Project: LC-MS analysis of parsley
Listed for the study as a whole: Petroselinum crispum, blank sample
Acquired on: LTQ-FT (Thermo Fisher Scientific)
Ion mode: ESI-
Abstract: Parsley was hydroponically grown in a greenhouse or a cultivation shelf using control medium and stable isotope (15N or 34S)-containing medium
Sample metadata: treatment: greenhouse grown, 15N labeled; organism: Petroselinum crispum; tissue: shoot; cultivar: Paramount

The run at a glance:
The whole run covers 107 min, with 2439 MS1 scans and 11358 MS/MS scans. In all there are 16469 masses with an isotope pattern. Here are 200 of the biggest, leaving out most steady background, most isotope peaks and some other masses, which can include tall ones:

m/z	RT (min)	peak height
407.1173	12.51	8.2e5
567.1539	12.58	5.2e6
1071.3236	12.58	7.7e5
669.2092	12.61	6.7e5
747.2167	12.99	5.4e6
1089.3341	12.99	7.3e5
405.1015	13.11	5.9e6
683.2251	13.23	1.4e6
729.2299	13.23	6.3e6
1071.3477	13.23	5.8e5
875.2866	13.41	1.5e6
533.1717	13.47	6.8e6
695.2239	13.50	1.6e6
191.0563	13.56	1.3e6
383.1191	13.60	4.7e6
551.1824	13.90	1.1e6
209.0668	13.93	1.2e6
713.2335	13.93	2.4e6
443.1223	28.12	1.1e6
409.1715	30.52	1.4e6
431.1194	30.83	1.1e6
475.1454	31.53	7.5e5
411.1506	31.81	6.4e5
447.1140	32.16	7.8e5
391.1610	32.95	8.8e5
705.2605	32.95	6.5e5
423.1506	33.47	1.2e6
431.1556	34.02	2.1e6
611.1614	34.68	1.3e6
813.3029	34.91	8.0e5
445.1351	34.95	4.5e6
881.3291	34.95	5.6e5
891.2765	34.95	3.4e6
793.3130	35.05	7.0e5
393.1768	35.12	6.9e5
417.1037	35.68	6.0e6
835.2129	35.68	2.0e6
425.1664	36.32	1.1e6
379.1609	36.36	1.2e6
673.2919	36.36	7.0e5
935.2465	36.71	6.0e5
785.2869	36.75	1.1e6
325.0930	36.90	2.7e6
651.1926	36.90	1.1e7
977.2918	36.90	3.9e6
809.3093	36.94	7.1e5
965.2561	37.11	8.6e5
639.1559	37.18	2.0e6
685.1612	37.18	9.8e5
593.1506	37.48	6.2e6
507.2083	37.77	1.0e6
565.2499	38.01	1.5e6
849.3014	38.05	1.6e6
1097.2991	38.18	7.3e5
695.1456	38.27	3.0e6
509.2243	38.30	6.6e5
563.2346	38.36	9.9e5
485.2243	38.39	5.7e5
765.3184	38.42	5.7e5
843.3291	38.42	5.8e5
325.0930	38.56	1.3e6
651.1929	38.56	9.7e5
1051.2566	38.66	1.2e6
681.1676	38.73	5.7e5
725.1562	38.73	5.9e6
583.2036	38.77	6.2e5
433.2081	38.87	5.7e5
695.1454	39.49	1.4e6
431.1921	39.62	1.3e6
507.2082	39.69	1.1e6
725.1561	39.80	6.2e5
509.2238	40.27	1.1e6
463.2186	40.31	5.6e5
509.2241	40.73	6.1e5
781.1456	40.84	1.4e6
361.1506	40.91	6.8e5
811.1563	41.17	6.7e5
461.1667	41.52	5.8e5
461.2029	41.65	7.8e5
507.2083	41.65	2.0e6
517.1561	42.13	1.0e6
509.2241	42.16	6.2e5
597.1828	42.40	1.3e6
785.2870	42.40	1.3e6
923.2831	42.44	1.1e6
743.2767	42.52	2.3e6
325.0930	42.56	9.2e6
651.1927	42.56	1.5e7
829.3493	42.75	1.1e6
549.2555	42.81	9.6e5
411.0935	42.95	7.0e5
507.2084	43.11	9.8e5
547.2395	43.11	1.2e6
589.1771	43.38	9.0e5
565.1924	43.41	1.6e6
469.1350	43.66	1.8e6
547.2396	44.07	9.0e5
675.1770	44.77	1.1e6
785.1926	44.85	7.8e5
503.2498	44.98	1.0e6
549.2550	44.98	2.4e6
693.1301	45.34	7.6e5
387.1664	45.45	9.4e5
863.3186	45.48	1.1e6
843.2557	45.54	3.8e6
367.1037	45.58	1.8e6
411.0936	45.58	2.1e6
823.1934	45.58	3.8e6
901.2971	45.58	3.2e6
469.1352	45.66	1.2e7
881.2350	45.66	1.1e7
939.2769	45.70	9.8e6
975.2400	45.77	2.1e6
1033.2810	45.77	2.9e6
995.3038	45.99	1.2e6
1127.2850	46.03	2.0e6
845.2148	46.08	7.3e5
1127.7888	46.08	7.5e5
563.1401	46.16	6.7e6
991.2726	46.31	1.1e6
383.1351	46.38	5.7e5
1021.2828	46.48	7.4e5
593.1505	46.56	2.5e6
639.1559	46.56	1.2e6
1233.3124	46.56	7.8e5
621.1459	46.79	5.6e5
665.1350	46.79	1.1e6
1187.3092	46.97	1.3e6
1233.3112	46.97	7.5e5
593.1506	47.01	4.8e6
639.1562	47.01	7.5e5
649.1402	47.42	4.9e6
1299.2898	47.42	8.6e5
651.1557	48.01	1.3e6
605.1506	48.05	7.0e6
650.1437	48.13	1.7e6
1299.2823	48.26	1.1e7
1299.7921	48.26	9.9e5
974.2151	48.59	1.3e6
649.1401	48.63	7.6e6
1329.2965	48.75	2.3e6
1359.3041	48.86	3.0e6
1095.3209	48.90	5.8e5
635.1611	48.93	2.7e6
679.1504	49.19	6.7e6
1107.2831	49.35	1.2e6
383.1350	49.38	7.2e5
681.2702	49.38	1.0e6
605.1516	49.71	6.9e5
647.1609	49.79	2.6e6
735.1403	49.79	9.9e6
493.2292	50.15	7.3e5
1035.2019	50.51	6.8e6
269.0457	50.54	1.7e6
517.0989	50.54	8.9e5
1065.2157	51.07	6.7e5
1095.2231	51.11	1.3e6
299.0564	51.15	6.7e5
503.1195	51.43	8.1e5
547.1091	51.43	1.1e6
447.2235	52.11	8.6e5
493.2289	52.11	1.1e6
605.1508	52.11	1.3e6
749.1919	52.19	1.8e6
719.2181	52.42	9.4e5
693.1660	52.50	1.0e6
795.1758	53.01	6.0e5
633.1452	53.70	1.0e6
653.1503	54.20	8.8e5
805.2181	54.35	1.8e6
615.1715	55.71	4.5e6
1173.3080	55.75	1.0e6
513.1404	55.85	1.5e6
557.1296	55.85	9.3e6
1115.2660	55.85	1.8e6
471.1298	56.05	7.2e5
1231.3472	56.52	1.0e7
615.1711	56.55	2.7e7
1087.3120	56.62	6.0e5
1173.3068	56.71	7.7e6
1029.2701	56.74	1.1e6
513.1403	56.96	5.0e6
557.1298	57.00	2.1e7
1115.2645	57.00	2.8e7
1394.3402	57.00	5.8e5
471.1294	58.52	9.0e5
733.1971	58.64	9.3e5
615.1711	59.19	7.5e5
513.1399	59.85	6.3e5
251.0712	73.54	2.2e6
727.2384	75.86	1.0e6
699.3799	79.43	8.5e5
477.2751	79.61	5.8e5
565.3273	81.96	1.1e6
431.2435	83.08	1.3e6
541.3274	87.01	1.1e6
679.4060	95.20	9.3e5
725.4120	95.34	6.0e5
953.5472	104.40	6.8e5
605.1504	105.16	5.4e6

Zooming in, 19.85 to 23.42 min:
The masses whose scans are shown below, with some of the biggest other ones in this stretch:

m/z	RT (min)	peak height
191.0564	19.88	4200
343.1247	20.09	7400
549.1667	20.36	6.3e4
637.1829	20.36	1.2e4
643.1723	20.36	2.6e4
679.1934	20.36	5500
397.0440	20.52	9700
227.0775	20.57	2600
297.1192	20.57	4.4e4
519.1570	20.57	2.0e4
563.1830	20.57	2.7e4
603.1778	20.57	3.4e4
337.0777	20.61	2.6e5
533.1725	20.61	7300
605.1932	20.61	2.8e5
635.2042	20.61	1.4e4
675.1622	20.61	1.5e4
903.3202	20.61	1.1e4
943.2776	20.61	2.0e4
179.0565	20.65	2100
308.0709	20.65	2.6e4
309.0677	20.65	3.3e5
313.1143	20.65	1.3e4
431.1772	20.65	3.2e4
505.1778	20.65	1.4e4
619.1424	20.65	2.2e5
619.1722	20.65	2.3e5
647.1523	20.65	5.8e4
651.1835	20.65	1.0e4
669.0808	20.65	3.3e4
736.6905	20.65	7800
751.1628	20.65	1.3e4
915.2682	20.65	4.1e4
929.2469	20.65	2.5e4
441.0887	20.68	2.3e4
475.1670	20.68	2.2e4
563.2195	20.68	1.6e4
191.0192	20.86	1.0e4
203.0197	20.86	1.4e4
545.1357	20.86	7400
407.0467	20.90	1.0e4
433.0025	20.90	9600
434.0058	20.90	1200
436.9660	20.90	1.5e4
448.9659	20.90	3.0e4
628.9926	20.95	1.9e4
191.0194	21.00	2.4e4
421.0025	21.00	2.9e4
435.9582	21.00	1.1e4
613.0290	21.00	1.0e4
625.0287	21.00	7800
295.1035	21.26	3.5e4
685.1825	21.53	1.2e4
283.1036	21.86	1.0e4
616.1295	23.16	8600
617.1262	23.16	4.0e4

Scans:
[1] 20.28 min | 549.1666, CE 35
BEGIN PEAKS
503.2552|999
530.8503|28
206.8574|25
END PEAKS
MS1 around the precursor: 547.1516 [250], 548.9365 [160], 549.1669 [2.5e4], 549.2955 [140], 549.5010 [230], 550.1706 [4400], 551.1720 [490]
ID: Ion formula probably C19H33O18-. Much of the strong signal is not assigned to this ion.

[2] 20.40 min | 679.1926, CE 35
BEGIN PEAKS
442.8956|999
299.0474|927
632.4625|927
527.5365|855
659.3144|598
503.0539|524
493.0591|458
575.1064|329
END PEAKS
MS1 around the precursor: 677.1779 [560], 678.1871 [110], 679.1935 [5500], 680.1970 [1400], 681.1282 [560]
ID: Ion formula probably C24H39O22-. This scan alone may not settle the call. Much of the strong signal is not assigned to this ion.

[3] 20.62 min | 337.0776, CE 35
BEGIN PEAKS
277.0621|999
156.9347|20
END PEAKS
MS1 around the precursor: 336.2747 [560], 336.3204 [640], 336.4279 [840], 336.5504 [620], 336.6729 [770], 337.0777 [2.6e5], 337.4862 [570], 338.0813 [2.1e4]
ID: Ion formula probably C12H17O11-. This scan alone may not settle the call. Much of the strong signal is not assigned to this ion.

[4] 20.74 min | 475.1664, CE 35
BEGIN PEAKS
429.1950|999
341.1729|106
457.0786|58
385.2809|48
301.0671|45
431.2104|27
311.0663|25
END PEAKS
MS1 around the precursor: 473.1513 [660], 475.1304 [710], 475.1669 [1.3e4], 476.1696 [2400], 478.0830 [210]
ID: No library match. Tentative formulas, best first: C28H28FN2S2- 0.09.

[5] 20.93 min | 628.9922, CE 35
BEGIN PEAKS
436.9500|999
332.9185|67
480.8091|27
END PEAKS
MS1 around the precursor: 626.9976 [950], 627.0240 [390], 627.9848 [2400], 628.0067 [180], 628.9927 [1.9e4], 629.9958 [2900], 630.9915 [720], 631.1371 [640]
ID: Likely inorganic or metal-containing ion. Estimated probability 0.65.

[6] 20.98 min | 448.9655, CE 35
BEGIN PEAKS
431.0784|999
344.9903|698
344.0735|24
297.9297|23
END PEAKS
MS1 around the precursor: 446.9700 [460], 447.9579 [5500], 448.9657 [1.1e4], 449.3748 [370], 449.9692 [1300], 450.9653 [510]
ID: Ion formula probably C7H16O16P3-. Much of the strong signal is not assigned to this ion.

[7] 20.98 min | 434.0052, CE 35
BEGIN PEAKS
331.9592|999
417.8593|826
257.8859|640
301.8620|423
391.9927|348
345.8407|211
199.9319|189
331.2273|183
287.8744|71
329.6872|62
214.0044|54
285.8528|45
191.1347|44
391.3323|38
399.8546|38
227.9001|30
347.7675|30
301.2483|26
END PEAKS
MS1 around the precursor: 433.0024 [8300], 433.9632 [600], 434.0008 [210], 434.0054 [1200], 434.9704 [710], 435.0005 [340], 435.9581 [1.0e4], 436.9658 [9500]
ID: Likely inorganic or metal-containing ion. Estimated probability 0.65.

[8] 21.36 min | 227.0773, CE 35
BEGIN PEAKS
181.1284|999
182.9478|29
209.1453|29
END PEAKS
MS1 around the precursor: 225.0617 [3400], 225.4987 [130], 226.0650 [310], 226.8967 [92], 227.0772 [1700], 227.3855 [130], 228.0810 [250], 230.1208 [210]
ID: Ion formula probably C7H15O8-. Another ion of the same compound would help confirm this. Much of the strong signal is not assigned to this ion.

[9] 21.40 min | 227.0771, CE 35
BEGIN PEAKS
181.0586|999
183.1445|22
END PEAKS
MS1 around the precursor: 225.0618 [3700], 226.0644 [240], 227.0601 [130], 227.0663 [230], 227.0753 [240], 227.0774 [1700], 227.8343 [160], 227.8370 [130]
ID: The ion is C7H15O8-. This scan alone may not settle the call. Much of the strong signal is not assigned to this ion.

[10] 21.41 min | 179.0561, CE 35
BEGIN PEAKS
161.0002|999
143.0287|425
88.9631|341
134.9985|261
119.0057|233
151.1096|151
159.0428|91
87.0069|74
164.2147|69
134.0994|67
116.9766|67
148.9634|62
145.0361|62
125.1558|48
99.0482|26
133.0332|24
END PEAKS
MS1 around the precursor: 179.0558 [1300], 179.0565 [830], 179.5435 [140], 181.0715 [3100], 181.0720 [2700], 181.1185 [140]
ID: Ion formula probably C6H11O6-. Much of the strong signal is not assigned to this ion.

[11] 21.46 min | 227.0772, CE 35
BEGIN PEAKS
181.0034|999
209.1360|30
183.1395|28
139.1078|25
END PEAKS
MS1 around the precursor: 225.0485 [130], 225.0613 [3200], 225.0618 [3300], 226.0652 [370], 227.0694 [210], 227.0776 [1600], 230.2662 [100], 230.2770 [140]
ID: The ion is C7H15O8-. This scan alone may not settle the call. Much of the strong signal is not assigned to this ion.

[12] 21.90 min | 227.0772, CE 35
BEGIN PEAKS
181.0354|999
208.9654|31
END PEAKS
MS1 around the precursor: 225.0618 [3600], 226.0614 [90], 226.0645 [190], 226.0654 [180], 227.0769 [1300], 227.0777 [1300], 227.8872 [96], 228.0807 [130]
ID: Ion formula probably C7H15O8-. Estimated probability 0.89. The spectrum may be mixed.
Fragment ions:
- 181.0354 C5H9O7- (loss of C2H6O)

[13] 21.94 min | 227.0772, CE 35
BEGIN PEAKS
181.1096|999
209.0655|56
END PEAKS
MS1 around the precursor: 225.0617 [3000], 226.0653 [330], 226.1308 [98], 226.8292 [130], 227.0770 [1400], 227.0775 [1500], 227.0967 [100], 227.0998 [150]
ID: Ion formula probably C7H15O8-. This scan alone may not settle the call. Much of the strong signal is not assigned to this ion. The spectrum may be mixed.

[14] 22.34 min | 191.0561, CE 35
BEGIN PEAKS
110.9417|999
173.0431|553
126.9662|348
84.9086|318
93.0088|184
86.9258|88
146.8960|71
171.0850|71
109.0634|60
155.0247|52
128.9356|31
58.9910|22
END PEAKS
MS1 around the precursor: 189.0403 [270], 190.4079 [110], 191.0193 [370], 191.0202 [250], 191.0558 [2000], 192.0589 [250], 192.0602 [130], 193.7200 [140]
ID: Likely formula C7H12O6 ([M-H]-, ion C7H11O6-). Much of the strong signal is not assigned to this ion.

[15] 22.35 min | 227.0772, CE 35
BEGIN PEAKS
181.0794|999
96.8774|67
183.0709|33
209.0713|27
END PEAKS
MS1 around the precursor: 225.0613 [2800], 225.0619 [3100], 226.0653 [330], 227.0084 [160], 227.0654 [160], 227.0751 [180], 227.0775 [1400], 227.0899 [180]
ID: Ion formula probably C7H15O8-. This scan alone may not settle the call. Much of the strong signal is not assigned to this ion.

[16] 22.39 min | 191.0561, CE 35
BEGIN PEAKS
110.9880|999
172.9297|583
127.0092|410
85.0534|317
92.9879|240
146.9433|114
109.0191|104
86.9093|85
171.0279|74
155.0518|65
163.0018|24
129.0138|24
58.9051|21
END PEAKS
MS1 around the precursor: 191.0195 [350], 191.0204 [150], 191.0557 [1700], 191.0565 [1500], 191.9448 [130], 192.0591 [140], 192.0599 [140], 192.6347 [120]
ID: Ion formula probably C7H11O6-. Much of the strong signal is not assigned to this ion. The spectrum may be mixed.

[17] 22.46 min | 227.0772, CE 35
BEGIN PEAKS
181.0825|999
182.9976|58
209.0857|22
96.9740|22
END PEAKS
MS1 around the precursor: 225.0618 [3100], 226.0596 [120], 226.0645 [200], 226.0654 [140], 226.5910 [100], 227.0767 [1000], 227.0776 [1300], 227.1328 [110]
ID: Ion formula probably C7H15O8-. Another ion of the same compound would help confirm this. Much of the strong signal is not assigned to this ion. The spectrum may be mixed.

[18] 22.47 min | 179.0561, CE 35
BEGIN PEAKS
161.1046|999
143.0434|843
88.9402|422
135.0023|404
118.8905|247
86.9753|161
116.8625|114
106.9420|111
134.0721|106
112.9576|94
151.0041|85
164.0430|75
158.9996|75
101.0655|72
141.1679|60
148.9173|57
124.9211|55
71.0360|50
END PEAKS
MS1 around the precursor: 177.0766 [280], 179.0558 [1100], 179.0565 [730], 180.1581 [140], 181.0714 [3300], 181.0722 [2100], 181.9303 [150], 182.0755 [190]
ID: Ion formula probably C6H11O6-. Much of the strong signal is not assigned to this ion.

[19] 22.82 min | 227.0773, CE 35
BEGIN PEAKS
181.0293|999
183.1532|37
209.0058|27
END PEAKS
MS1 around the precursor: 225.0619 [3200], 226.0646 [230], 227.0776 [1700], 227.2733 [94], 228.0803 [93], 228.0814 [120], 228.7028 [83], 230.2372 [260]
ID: Ion formula probably C7H15O8-. Another ion of the same compound would help confirm this. Much of the strong signal is not assigned to this ion.

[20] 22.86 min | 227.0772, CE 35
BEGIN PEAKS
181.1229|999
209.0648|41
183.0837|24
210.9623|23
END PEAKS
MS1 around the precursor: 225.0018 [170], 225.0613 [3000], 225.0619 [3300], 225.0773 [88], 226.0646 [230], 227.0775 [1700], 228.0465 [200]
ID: Ion formula probably C7H15O8-. Another ion of the same compound would help confirm this. Much of the strong signal is not assigned to this ion.

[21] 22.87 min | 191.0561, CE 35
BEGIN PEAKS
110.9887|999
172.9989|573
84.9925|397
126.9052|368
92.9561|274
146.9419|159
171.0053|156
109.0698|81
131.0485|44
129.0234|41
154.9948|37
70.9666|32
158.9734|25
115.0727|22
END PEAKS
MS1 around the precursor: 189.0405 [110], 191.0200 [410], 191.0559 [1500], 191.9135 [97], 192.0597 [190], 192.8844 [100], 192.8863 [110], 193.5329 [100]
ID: Ion formula probably C7H11O6-. Much of the strong signal is not assigned to this ion.

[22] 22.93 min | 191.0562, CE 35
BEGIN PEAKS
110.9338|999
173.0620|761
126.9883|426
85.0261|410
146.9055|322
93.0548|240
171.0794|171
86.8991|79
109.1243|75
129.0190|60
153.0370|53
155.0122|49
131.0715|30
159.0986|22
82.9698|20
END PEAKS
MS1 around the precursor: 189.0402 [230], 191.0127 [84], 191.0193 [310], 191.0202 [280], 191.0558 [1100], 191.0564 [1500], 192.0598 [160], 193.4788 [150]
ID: Ion formula probably C7H11O6-. This scan alone may not settle the call. Much of the strong signal is not assigned to this ion. The spectrum may be mixed.

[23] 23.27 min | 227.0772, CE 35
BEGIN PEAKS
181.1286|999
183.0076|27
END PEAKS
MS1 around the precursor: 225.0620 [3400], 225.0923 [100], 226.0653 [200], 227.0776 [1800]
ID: Ion formula probably C7H15O8-. Another ion of the same compound would help confirm this. Much of the strong signal is not assigned to this ion.

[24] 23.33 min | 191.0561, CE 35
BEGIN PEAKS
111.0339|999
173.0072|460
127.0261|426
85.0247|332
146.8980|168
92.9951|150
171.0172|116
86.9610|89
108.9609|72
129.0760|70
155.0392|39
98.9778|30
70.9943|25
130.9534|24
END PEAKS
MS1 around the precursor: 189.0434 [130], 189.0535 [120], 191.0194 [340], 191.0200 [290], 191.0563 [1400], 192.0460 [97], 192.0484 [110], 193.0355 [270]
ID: Ion formula probably C7H11O6-. This scan alone may not settle the call. Much of the strong signal is not assigned to this ion.

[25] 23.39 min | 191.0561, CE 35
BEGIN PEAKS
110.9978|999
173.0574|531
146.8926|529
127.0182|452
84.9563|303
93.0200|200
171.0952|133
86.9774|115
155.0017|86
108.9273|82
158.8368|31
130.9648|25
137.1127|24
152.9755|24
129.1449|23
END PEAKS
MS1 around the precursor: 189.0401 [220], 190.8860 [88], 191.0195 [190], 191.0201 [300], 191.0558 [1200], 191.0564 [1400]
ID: Ion formula probably C7H11O6-. This scan alone may not settle the call. Much of the strong signal is not assigned to this ion. The spectrum may be mixed.

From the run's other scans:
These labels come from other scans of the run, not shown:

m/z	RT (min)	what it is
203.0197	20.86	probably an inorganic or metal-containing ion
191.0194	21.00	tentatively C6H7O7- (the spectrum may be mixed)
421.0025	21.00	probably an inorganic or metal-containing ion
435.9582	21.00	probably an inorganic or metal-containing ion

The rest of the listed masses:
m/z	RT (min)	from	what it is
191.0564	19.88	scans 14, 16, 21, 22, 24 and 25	probably C7H12O6 [M-H]- (the spectrum may be mixed)
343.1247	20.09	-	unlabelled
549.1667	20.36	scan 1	tentatively C19H33O18- (the spectrum may be mixed)
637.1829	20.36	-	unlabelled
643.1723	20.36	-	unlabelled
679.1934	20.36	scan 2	tentatively C24H39O22- (the spectrum may be mixed)
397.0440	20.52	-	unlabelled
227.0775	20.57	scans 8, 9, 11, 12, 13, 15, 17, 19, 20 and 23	tentatively C7H15O8- (the spectrum may be mixed)
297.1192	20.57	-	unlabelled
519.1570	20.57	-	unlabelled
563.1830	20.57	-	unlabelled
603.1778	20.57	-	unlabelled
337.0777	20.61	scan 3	tentatively C12H17O11- (the spectrum may be mixed)
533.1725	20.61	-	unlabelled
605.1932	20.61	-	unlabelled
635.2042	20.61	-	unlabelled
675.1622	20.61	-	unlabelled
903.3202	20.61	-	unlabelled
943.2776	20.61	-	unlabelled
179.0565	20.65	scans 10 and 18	tentatively C6H11O6- (the spectrum may be mixed)
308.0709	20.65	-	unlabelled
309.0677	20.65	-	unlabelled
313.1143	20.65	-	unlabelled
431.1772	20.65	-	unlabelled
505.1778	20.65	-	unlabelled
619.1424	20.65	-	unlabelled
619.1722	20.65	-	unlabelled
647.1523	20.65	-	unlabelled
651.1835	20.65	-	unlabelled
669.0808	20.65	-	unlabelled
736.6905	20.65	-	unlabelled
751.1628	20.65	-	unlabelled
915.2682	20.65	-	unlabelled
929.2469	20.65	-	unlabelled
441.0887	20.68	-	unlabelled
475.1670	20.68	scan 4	unlabelled
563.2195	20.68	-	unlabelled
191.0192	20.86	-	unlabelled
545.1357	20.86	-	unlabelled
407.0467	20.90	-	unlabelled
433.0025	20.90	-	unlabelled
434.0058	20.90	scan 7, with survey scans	probably an isotope peak of 433.0025
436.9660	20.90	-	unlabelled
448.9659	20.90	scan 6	tentatively C7H16O16P3- (the spectrum may be mixed)
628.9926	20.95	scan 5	probably an inorganic or metal-containing ion
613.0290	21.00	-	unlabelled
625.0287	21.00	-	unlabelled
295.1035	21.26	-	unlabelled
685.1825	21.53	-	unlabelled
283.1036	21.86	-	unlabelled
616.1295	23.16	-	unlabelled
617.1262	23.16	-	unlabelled